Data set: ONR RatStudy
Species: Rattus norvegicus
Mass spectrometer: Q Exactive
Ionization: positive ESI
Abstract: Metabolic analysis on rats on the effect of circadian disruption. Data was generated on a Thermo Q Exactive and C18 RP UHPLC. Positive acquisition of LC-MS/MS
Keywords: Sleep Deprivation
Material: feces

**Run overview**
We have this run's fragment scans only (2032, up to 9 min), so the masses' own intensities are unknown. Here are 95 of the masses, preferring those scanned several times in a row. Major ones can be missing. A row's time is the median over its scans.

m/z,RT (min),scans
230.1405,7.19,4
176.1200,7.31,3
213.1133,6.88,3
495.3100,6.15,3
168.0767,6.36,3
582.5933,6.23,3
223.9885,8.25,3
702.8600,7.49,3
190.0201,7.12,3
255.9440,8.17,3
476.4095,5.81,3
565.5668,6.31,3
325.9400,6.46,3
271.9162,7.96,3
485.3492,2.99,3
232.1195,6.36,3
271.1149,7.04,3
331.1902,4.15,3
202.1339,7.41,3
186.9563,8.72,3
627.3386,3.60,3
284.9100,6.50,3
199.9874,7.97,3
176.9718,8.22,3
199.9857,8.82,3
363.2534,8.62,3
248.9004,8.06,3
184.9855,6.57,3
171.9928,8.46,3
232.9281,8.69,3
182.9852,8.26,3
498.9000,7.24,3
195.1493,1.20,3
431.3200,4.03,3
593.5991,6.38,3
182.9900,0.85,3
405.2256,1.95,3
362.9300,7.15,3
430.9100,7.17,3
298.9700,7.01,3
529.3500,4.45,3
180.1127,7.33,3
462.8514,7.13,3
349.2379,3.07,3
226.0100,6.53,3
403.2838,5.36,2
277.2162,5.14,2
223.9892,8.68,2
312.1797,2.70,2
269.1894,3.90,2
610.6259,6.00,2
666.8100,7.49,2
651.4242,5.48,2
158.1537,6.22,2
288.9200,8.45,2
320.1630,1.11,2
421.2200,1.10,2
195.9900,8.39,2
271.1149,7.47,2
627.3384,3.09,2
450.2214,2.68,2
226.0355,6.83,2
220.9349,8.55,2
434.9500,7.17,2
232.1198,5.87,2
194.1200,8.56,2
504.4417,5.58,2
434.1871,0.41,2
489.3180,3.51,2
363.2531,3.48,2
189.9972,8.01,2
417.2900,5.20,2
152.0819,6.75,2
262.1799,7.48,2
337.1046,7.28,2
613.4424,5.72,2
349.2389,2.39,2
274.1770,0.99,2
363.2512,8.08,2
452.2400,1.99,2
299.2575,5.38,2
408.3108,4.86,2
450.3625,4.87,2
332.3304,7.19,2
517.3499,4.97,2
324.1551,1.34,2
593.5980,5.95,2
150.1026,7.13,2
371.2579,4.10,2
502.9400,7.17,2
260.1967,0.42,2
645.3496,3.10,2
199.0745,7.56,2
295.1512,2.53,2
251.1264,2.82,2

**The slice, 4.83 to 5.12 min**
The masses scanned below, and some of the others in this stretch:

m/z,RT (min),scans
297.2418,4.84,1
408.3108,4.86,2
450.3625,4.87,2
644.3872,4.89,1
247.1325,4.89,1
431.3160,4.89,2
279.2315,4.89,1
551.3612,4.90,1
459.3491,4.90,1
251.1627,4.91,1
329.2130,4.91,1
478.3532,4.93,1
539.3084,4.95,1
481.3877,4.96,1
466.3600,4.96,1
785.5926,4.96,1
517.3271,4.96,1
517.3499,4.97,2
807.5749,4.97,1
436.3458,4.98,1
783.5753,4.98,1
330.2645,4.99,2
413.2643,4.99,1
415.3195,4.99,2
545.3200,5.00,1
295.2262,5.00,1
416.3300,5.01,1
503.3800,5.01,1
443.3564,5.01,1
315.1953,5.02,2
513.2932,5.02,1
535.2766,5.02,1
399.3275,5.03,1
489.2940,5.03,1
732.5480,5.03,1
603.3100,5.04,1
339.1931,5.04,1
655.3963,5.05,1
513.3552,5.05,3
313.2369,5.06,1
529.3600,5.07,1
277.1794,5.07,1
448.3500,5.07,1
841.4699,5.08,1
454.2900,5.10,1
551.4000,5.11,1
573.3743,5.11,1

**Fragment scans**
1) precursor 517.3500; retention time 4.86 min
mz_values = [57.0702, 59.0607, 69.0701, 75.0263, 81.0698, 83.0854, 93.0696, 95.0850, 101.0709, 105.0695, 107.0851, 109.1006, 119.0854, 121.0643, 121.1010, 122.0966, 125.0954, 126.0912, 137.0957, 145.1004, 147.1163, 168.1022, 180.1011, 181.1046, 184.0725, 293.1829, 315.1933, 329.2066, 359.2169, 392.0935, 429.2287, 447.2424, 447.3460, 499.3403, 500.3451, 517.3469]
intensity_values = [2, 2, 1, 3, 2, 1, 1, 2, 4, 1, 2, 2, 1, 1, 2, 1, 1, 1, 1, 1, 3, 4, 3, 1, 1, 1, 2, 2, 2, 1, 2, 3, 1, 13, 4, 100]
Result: Ion formula probably C29H50NaO6+.

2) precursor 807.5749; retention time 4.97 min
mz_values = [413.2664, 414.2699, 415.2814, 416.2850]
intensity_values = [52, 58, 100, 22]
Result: The ion is C48H80NaO8+. Confidence 1.00. Class: Steroids and steroid derivatives.
Annotated peaks:
  415.2814 = C24H40NaO4+

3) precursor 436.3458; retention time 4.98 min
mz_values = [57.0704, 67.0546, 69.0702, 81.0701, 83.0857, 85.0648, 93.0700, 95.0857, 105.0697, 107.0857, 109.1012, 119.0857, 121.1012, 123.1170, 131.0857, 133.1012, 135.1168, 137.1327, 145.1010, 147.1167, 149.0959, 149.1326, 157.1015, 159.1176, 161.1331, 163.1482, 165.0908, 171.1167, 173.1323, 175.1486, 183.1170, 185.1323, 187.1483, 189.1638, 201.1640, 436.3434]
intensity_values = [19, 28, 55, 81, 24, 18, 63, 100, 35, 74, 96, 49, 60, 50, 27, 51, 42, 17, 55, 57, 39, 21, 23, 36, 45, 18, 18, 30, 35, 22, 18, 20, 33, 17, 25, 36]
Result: Fragments with one fitting formula: 173.1323 C13H17+, 171.1167 C13H15+, 163.1482 C12H19+, 161.1331 C12H17+, 159.1176 C12H15+, 157.1015 C12H13+, 149.1326 C11H17+, 147.1167 C11H15+, 145.1010 C11H13+, 137.1327 C10H17+, 135.1168 C10H15+, 133.1012 C10H13+, 131.0857 C10H11+, 123.1170 C9H15+, 121.1012 C9H13+, 119.0857 C9H11+, 109.1012 C8H13+, 107.0857 C8H11+, 105.0697 C8H9+, 95.0857 C7H11+, 93.0700 C7H9+, 83.0857 C6H11+, 81.0701 C6H9+, 69.0702 C5H9+, 67.0546 C5H7+, 57.0704 C4H9+. Ranked ion formulas (unconfirmed): C23H50NO4S+ 0.19.

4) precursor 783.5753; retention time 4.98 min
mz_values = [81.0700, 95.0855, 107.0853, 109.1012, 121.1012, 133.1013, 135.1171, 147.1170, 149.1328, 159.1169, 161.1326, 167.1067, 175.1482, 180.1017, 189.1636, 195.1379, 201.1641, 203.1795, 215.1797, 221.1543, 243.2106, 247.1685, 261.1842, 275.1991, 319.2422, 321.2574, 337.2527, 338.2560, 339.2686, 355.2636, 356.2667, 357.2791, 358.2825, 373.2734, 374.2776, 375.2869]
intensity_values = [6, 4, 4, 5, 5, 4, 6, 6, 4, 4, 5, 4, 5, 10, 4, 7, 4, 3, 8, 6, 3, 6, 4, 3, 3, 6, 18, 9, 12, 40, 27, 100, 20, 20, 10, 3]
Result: [M+H]+ of C48H78O8; a weak lead is CC(CCC(=O)O)C1CCC2C3C(O)CC4CC(OC(=O)CCC(C)C5CCC6C7C(O)CC8CC(O)CCC8(C)C7CC(O)C56C)CCC4(C)C3CCC12C or something close to it. Confidence 0.51.
Annotated peaks:
  81.0700 = C6H9+
  107.0853 = C8H11+
  109.1012 = C8H13+
  121.1012 = C9H13+
  135.1171 = C10H15+
  147.1170 = C11H15+
  149.1328 = C11H17+
  161.1326 = C12H17+
  175.1482 = C13H19+
  195.1379 = C12H19O2+
  201.1641 = C15H21+
  215.1797 = C16H23+
  221.1543 = C14H21O2+
  247.1685 = C16H23O2+
  321.2574 = C24H33+
  337.2527 = C24H33O+
  339.2686 = C24H35O+
  355.2636 = C24H35O2+
  357.2791 = C24H37O2+
  373.2734 = C24H37O3+
Chance of each structure for C48H78O8 [M+H]+:
  CC(CCC(=O)O)C1CCC2C3C(O)CC4CC(OC(=O)CCC(C)C5CCC6C7C(O)CC8CC(O)CCC8(C)C7CC(O)C56C)CCC4(C)C3CCC12C 38%
  CC(CCC(=O)OC1CCC2(C)C(C1)CC(O)C1C2CC(O)C2(C)C(C(C)CCC(=O)O)CCC12)C1CCC2C3CCC4CC(O)CCC4(C)C3CC(O)C12C 10%
  CC(CCC(=O)OC1CCC2(C)C(C1)CC(O)C1C2CC(O)C2(C)C(C(C)CCC(=O)O)CCC12)C1CCC2C3C(O)CC4CC(O)CCC4(C)C3CCC12C 7%
  other 45%

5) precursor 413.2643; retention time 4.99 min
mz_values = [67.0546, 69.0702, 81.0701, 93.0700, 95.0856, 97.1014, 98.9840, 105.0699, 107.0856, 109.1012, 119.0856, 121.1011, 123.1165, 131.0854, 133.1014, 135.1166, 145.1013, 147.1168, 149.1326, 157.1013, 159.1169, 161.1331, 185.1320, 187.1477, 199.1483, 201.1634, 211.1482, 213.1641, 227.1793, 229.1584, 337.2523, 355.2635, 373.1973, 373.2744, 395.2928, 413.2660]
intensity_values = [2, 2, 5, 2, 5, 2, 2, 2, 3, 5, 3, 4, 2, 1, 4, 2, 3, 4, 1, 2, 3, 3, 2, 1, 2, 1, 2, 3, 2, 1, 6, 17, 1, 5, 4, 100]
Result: Ion C24H38NaO4+, likely [M+Na]+ of C24H38O4; structure open. Confidence 0.97. Class: Steroids and steroid derivatives.
Annotated peaks:
  67.0546 = C5H7+
  69.0702 = C5H9+
  81.0701 = C6H9+
  93.0700 = C7H9+
  95.0856 = C7H11+
  97.1014 = C7H13+
  105.0699 = C8H9+
  107.0856 = C8H11+
  109.1012 = C8H13+
  119.0856 = C9H11+
  121.1011 = C9H13+
  123.1165 = C9H15+
  131.0854 = C10H11+
  133.1014 = C10H13+
  135.1166 = C10H15+
  145.1013 = C11H13+
  147.1168 = C11H15+
  149.1326 = C11H17+
  157.1013 = C12H13+
  159.1169 = C12H15+
  161.1331 = C12H17+
  185.1320 = C14H17+
  187.1477 = C14H19+
  199.1483 = C15H19+
  201.1634 = C15H21+
  211.1482 = C16H19+
  213.1641 = C16H21+
  227.1793 = C17H23+
  229.1584 = C16H21O+
  355.2635 = C24H35O2+
  373.2744 = C24H37O3+ loss of HNaO
  413.2660 = C24H38NaO4+ (precursor)
Chance of each structure for C24H38O4 [M+Na]+:
  Apocholic acid, CC(CCC(=O)O)C1CCC2=C3CCC4CC(O)CCC4(C)C3CC(O)C21C 21%
  3a,7k-chenodeoxy-cholic-acid, CC(CCC(=O)O)C1CCC2C3C(=O)CC4CC(O)CCC4(C)C3CCC12C 19%
  6beta-Hydroxy-3-oxo-5beta-cholan-24-oic Acid, CC(CCC(=O)O)C1CCC2C3CC(O)C4CC(=O)CCC4(C)C3CCC12C 6%
  3beta-Hydroxy-11-oxo-5beta-cholan-24-oic Acid, CC(CCC(=O)O)C1CCC2C3CCC4CC(O)CCC4(C)C3C(=O)CC12C 6%
  other 48%

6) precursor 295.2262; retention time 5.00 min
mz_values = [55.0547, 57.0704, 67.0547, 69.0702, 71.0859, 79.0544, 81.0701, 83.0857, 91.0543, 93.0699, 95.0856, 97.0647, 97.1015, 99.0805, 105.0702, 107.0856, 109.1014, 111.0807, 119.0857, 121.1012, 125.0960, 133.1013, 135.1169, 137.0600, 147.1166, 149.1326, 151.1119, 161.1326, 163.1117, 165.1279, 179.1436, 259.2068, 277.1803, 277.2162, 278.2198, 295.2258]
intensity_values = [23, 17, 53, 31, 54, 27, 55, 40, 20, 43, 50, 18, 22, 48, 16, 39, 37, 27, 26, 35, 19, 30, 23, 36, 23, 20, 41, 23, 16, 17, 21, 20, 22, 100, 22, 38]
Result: The ion is C18H31O3+. Confidence 1.00.
Annotated peaks:
  55.0547 = C4H7+
  57.0704 = C4H9+
  67.0547 = C5H7+
  69.0702 = C5H9+
  71.0859 = C5H11+
  79.0544 = C6H7+
  81.0701 = C6H9+
  83.0857 = C6H11+
  91.0543 = C7H7+
  93.0699 = C7H9+
  95.0856 = C7H11+
  97.0647 = C6H9O+
  97.1015 = C7H13+
  99.0805 = C6H11O+
  105.0702 = C8H9+
  107.0856 = C8H11+
  109.1014 = C8H13+
  111.0807 = C7H11O+
  119.0857 = C9H11+
  121.1012 = C9H13+
  125.0960 = C8H13O+
  133.1013 = C10H13+
  135.1169 = C10H15+
  137.0600 = C8H9O2+
  147.1166 = C11H15+
  149.1326 = C11H17+
  151.1119 = C10H15O+
  161.1326 = C12H17+
  163.1117 = C11H15O+
  165.1279 = C11H17O+
  179.1436 = C12H19O+
  259.2068 = C18H27O+ loss of 2 H2O
  277.2162 = C18H29O2+ loss of H2O
  295.2258 = C18H31O3+ (precursor)

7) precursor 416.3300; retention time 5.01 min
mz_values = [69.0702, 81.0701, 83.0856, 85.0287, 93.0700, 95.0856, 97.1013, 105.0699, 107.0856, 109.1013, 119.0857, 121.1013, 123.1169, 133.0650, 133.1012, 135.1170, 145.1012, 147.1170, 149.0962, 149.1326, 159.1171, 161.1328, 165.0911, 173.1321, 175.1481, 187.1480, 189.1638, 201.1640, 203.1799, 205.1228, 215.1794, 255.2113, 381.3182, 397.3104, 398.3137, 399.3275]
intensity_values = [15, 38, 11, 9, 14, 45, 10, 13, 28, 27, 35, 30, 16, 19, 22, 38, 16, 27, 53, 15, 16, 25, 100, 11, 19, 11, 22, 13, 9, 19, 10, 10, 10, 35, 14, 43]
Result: Fragments with one fitting formula: 173.1321 C13H17+, 161.1328 C12H17+, 159.1171 C12H15+, 149.1326 C11H17+, 147.1170 C11H15+, 145.1012 C11H13+, 135.1170 C10H15+, 133.1012 C10H13+, 123.1169 C9H15+, 121.1013 C9H13+, 119.0857 C9H11+, 109.1013 C8H13+, 107.0856 C8H11+, 105.0699 C8H9+, 97.1013 C7H13+, 95.0856 C7H11+, 93.0700 C7H9+, 85.0287 C4H5O2+, 83.0856 C6H11+, 81.0701 C6H9+, 69.0702 C5H9+.

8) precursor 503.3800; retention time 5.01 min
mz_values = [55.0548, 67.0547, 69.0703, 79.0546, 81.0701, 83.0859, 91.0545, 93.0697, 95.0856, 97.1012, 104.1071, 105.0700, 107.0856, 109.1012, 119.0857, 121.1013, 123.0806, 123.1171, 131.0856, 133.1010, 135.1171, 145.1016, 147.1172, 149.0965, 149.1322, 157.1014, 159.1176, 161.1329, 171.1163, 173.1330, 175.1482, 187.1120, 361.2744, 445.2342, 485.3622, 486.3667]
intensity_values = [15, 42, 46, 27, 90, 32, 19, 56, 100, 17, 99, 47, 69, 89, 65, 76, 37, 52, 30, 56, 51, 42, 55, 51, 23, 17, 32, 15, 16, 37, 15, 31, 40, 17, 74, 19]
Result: Fragments with one fitting formula: 173.1330 C13H17+, 171.1163 C13H15+, 161.1329 C12H17+, 159.1176 C12H15+, 157.1014 C12H13+, 149.1322 C11H17+, 149.0965 C10H13O+, 147.1172 C11H15+, 145.1016 C11H13+, 135.1171 C10H15+, 133.1010 C10H13+, 131.0856 C10H11+, 123.1171 C9H15+, 121.1013 C9H13+, 119.0857 C9H11+, 109.1012 C8H13+, 107.0856 C8H11+, 105.0700 C8H9+, 104.1071 C5H14NO+, 97.1012 C7H13+, 95.0856 C7H11+, 93.0697 C7H9+, 91.0545 C7H7+, 83.0859 C6H11+, 81.0701 C6H9+, 79.0546 C6H7+, 69.0703 C5H9+, 67.0547 C5H7+, 55.0548 C4H7+. Possible markers: 104.1071 (choline), 91.0545 (benzyl or tropylium). Ranked ion formulas (unconfirmed): C25H51N4O6+ 0.14.

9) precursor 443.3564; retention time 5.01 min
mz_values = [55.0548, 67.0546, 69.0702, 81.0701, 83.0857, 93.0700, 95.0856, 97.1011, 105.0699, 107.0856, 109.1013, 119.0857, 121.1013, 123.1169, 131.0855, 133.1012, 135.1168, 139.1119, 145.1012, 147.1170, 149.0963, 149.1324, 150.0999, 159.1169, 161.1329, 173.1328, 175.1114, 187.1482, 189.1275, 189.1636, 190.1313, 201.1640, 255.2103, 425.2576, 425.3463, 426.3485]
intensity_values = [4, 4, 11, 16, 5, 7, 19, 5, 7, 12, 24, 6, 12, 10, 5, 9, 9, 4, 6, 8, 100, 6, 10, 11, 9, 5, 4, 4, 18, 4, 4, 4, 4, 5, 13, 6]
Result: Mass differences fit H2O to 425.3463. Fragments with one fitting formula: 173.1328 C13H17+, 161.1329 C12H17+, 159.1169 C12H15+, 149.1324 C11H17+, 147.1170 C11H15+, 145.1012 C11H13+, 135.1168 C10H15+, 133.1012 C10H13+, 123.1169 C9H15+, 121.1013 C9H13+, 119.0857 C9H11+, 109.1013 C8H13+, 107.0856 C8H11+, 105.0699 C8H9+, 95.0856 C7H11+, 93.0700 C7H9+, 83.0857 C6H11+, 81.0701 C6H9+, 69.0702 C5H9+. Ranked ion formulas (unconfirmed): C23H47N4O4+ 0.48.

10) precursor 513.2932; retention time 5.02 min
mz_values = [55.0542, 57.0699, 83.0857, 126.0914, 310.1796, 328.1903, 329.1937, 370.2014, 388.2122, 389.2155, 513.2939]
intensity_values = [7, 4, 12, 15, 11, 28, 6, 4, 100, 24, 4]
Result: Ion C29H41N2O6+, likely [M+H]+ of C29H40N2O6; structure open. Confidence 0.82.
Annotated peaks:
  55.0542 = C4H7+
  57.0699 = C4H9+
  83.0857 = C6H11+
  126.0914 = C7H12NO+
  310.1796 = C20H24NO2+
  328.1903 = C20H26NO3+
  370.2014 = C22H28NO4+
  388.2122 = C22H30NO5+
  513.2939 = C29H41N2O6+ (precursor)

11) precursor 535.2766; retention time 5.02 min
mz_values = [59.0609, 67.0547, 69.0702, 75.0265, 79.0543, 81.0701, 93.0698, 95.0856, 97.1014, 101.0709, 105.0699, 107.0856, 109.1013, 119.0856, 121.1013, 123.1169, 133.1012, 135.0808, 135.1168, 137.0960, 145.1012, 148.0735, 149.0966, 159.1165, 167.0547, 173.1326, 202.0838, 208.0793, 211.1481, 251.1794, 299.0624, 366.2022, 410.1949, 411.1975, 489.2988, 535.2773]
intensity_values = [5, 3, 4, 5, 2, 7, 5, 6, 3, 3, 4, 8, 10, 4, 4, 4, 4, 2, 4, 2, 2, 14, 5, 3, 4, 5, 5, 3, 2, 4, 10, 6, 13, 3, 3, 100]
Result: Appears at about the same time as scan 10, and the two masses fit one molecule, C29H40N2O6, as [M+H]+ there and [M+Na]+ here. The ion is then C29H40N2NaO6+.
Annotated peaks:
  59.0609 = C2H7N2+
  67.0547 = C5H7+
  69.0702 = C5H9+
  79.0543 = C6H7+
  81.0701 = C6H9+
  93.0698 = C7H9+
  95.0856 = C7H11+
  97.1014 = C7H13+
  101.0709 = C4H9N2O+
  105.0699 = C8H9+
  107.0856 = C8H11+
  109.1013 = C8H13+
  119.0856 = C9H11+
  121.1013 = C9H13+
  123.1169 = C9H15+
  133.1012 = C10H13+
  135.0808 = C9H11O+
  135.1168 = C10H15+
  137.0960 = C9H13O+
  145.1012 = C11H13+
  148.0735 = C7H11NNaO+
  149.0966 = C10H13O+
  159.1165 = C12H15+
  167.0547 = C5H11O6+
  173.1326 = C13H17+
  202.0838 = C10H13NNaO2+
  211.1481 = C16H19+
  251.1794 = C19H23+
  299.0624 = C13H12N2NaO5+
  535.2773 = C29H40N2NaO6+ (precursor)

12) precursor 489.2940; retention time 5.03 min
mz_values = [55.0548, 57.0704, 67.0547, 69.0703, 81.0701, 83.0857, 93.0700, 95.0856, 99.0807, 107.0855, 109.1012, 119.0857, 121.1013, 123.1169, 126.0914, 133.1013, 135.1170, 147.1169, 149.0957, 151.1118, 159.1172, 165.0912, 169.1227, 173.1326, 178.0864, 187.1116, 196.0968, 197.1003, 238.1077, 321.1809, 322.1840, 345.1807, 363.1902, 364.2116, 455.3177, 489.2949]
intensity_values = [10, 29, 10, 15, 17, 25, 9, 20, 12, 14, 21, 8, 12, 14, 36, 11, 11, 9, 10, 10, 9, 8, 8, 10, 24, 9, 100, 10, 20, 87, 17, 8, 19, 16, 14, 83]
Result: Fragments with one fitting formula: 173.1326 C13H17+, 159.1172 C12H15+, 147.1169 C11H15+, 135.1170 C10H15+, 133.1013 C10H13+, 123.1169 C9H15+, 121.1013 C9H13+, 119.0857 C9H11+, 109.1012 C8H13+, 107.0855 C8H11+, 95.0856 C7H11+, 93.0700 C7H9+, 83.0857 C6H11+, 81.0701 C6H9+, 69.0703 C5H9+, 67.0547 C5H7+, 57.0704 C4H9+, 55.0548 C4H7+. Ranked ion formulas (unconfirmed): C27H41N2O6+ 0.09.

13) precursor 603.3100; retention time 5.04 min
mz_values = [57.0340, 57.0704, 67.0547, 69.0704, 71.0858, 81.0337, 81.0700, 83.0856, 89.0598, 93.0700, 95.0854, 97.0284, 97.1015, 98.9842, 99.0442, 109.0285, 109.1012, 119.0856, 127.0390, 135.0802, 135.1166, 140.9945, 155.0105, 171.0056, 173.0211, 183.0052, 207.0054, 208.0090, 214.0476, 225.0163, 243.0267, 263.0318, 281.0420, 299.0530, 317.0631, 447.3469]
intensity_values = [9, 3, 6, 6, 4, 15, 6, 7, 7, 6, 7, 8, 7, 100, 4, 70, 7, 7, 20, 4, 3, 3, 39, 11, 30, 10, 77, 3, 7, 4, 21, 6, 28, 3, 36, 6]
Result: Ion formula probably C26H52O13P+. Confidence 0.54.
Annotated peaks:
  57.0340 = C3H5O+
  67.0547 = C5H7+
  69.0704 = C5H9+
  81.0337 = C5H5O+
  81.0700 = C6H9+
  83.0856 = C6H11+
  89.0598 = C4H9O2+
  93.0700 = C7H9+
  95.0854 = C7H11+
  97.0284 = C5H5O2+
  97.1015 = C7H13+
  98.9842 = H4O4P+
  109.0285 = C6H5O2+
  109.1012 = C8H13+
  119.0856 = C9H11+
  127.0390 = C6H7O3+
  155.0105 = C3H8O5P+
  171.0056 = C3H8O6P+
  173.0211 = C3H10O6P+
  183.0052 = C4H8O6P+
  207.0054 = C6H8O6P+
  243.0267 = C6H12O8P+
  263.0318 = C9H12O7P+
  281.0420 = C9H14O8P+
  317.0631 = C9H18O10P+

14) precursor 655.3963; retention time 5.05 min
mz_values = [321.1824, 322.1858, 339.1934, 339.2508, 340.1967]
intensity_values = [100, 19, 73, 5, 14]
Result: Ion formula probably C40H56NaO6+. Confidence 0.75.
Annotated peaks:
  321.1824 = C20H26NaO2+
  339.1934 = C20H28NaO3+
  339.2508 = C18H36NaO4+

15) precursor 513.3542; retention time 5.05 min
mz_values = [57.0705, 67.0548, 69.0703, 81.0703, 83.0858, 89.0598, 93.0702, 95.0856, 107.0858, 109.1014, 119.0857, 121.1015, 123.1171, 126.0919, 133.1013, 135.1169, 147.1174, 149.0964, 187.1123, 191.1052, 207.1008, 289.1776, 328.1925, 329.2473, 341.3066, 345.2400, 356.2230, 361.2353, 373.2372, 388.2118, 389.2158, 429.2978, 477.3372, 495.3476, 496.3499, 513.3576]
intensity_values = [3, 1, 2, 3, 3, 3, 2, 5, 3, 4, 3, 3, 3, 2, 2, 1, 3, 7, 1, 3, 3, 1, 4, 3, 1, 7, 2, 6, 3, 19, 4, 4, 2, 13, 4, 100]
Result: Ion formula probably C30H50NaO5+. Confidence 0.61.
Annotated peaks:
  57.0705 = C4H9+
  67.0548 = C5H7+
  69.0703 = C5H9+
  81.0703 = C6H9+
  83.0858 = C6H11+
  93.0702 = C7H9+
  95.0856 = C7H11+
  107.0858 = C8H11+
  109.1014 = C8H13+
  119.0857 = C9H11+
  121.1015 = C9H13+
  123.1171 = C9H15+
  133.1013 = C10H13+
  135.1169 = C10H15+
  147.1174 = C11H15+
  149.0964 = C10H13O+
  187.1123 = C13H15O+
  191.1052 = C10H16NaO2+
  207.1008 = C12H15O3+
  289.1776 = C16H26NaO3+
  341.3066 = C21H41O3+
  345.2400 = C20H34NaO3+
  361.2353 = C20H34NaO4+
  495.3476 = C30H48NaO4+ loss of H2O
  513.3576 = C30H50NaO5+ (precursor)

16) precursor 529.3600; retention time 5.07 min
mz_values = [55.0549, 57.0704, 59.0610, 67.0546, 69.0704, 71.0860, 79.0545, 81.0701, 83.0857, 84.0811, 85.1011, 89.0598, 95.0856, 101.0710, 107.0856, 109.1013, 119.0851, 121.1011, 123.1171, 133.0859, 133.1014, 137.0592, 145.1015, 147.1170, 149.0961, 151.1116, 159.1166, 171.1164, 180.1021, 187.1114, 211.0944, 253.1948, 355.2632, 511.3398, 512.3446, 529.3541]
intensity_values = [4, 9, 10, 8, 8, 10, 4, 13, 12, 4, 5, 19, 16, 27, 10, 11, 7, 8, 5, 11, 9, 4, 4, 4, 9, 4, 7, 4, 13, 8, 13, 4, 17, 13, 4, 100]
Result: Fragments with one fitting formula: 171.1164 C13H15+, 159.1166 C12H15+, 147.1170 C11H15+, 145.1015 C11H13+, 133.1014 C10H13+, 123.1171 C9H15+, 121.1011 C9H13+, 119.0851 C9H11+, 109.1013 C8H13+, 107.0856 C8H11+, 101.0710 C4H9N2O+, 95.0856 C7H11+, 89.0598 C4H9O2+, 85.1011 C6H13+, 84.0811 C5H10N+, 83.0857 C6H11+, 81.0701 C6H9+, 79.0545 C6H7+, 71.0860 C5H11+, 69.0704 C5H9+, 67.0546 C5H7+, 59.0610 C2H7N2+, 57.0704 C4H9+, 55.0549 C4H7+. Possible markers: 89.0598 (polyethylene glycol unit), 84.0811 (lysine or pipecolate immonium). Ranked ion formulas (unconfirmed): C26H49N4O7+ 0.08.

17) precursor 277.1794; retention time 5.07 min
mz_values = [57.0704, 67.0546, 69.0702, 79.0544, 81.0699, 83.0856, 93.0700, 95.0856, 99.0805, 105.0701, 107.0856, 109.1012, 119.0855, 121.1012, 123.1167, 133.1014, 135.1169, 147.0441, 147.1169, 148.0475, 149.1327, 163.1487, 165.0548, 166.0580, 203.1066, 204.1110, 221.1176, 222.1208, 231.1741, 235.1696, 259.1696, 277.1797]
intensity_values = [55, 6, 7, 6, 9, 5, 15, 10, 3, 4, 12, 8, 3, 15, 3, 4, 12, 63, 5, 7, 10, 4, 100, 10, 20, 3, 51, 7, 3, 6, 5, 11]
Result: The ion is C17H25O3+. Confidence 1.00. Class: Cinnamic acids and derivatives.
Annotated peaks:
  57.0704 = C4H9+
  67.0546 = C5H7+
  69.0702 = C5H9+
  79.0544 = C6H7+
  81.0699 = C6H9+
  83.0856 = C6H11+
  93.0700 = C7H9+
  95.0856 = C7H11+
  107.0856 = C8H11+
  109.1012 = C8H13+
  121.1012 = C9H13+
  135.1169 = C10H15+
  147.0441 = C9H7O2+
  147.1169 = C11H15+
  149.1327 = C11H17+
  165.0548 = C9H9O3+
  203.1066 = C13H15O2+ loss of C4H10O
  221.1176 = C13H17O3+ loss of C4H8
  235.1696 = C15H23O2+ loss of C2H2O
  259.1696 = C17H23O2+ loss of H2O
  277.1797 = C17H25O3+ (precursor)

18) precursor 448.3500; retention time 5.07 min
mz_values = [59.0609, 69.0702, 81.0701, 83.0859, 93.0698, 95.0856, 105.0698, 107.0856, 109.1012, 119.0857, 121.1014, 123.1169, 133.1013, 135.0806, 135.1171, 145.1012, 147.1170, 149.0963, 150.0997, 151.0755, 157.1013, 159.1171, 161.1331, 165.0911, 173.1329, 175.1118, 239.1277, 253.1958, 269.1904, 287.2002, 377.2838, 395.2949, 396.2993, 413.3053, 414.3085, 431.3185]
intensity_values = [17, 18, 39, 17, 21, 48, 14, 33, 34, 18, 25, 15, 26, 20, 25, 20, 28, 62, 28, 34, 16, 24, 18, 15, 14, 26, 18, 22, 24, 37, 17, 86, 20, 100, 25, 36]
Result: Fragments with one fitting formula: 173.1329 C13H17+, 161.1331 C12H17+, 159.1171 C12H15+, 157.1013 C12H13+, 147.1170 C11H15+, 145.1012 C11H13+, 135.1171 C10H15+, 133.1013 C10H13+, 123.1169 C9H15+, 121.1014 C9H13+, 119.0857 C9H11+, 109.1012 C8H13+, 107.0856 C8H11+, 105.0698 C8H9+, 95.0856 C7H11+, 93.0698 C7H9+, 83.0859 C6H11+, 81.0701 C6H9+, 69.0702 C5H9+, 59.0609 C2H7N2+.

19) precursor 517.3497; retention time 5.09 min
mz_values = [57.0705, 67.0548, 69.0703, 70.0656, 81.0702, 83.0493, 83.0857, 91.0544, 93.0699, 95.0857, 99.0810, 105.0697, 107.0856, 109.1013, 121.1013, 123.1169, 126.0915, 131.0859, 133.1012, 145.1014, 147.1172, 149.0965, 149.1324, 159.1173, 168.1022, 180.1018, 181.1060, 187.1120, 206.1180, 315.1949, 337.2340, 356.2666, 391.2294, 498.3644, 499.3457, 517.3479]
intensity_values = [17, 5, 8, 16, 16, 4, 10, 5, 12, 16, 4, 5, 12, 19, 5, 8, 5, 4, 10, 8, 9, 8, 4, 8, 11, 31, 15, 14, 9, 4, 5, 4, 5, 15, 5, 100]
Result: Fragments with one fitting formula: 159.1173 C12H15+, 149.1324 C11H17+, 149.0965 C10H13O+, 147.1172 C11H15+, 145.1014 C11H13+, 133.1012 C10H13+, 131.0859 C10H11+, 123.1169 C9H15+, 121.1013 C9H13+, 109.1013 C8H13+, 107.0856 C8H11+, 105.0697 C8H9+, 99.0810 C6H11O+, 95.0857 C7H11+, 93.0699 C7H9+, 91.0544 C7H7+, 83.0857 C6H11+, 81.0702 C6H9+, 70.0656 C4H8N+, 69.0703 C5H9+, 67.0548 C5H7+, 57.0705 C4H9+. Possible markers: 91.0544 (benzyl or tropylium), 70.0656 (proline immonium). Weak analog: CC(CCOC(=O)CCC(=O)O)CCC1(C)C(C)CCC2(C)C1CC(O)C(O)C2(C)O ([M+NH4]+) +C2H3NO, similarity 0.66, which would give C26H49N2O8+.

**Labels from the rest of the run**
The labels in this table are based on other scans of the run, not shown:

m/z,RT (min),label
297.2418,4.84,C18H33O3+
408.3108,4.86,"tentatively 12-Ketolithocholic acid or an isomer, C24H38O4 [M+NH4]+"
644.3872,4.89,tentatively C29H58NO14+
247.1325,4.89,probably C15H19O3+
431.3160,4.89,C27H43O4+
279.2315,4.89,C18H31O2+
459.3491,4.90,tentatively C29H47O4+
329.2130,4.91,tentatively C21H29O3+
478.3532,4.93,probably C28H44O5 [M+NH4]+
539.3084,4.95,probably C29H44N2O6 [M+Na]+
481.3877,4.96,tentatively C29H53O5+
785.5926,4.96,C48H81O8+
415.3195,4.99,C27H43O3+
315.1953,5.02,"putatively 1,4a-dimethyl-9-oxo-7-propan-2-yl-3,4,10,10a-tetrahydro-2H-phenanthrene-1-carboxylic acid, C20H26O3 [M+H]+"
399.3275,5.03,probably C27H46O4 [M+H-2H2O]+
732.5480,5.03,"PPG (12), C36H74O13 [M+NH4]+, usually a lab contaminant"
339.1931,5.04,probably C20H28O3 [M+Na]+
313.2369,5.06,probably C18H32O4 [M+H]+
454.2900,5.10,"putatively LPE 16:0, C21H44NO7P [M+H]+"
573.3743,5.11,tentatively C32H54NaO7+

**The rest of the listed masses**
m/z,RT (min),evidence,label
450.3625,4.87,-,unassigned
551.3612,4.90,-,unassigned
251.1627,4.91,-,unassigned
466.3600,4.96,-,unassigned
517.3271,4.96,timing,probably [M+H]+ of the molecule that gives 539.3084 (C29H44N2O6)
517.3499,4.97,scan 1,tentatively C29H50NaO6+
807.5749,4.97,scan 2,C48H80NaO8+
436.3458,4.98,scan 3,unassigned
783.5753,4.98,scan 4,"tentatively CC(CCC(=O)O)C1CCC2C3C(O)CC4CC(OC(=O)CCC(C)C5CCC6C7C(O)CC8CC(O)CCC8(C)C7CC(O)C56C)CCC4(C)C3CCC12C or an isomer, C48H78O8 [M+H]+"
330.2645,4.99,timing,probably [M+NH4]+ of the molecule that gives 313.2369 (C18H32O4)
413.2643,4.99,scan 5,probably C24H38O4 [M+Na]+
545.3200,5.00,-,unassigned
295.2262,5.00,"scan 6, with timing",probably [M+H-H2O]+ of the molecule that gives 313.2369 (C18H32O4)
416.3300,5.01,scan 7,unassigned
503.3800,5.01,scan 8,unassigned
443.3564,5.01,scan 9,unassigned
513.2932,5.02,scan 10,probably C29H40N2O6 [M+H]+
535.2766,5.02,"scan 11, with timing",probably [M+Na]+ of the molecule that gives 513.2932 (C29H40N2O6)
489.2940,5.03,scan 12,unassigned
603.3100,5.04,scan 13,tentatively C26H52O13P+
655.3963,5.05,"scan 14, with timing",probably [2M+Na]+ of the molecule that gives 339.1931 (C20H28O3)
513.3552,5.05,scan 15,tentatively C30H50NaO5+
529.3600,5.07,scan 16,unassigned
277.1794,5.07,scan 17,C17H25O3+
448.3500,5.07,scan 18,unassigned
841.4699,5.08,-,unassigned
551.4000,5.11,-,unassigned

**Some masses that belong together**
- At 4.95 min, 2 masses probably come from one molecule, C29H44N2O6: 539.3084 [M+Na]+ and 517.3271 [M+H]+.
- At 5.02 min, 2 masses probably come from one molecule, C29H40N2O6: 513.2932 [M+H]+ and 535.2766 [M+Na]+.
- At 5.04 min, 2 masses probably come from one molecule, C20H28O3: 339.1931 [M+Na]+ and 655.3963 [2M+Na]+.
- At 5.06 min, 3 masses probably come from one molecule, C18H32O4: 313.2369 [M+H]+, 330.2645 [M+NH4]+ and 295.2262 [M+H-H2O]+.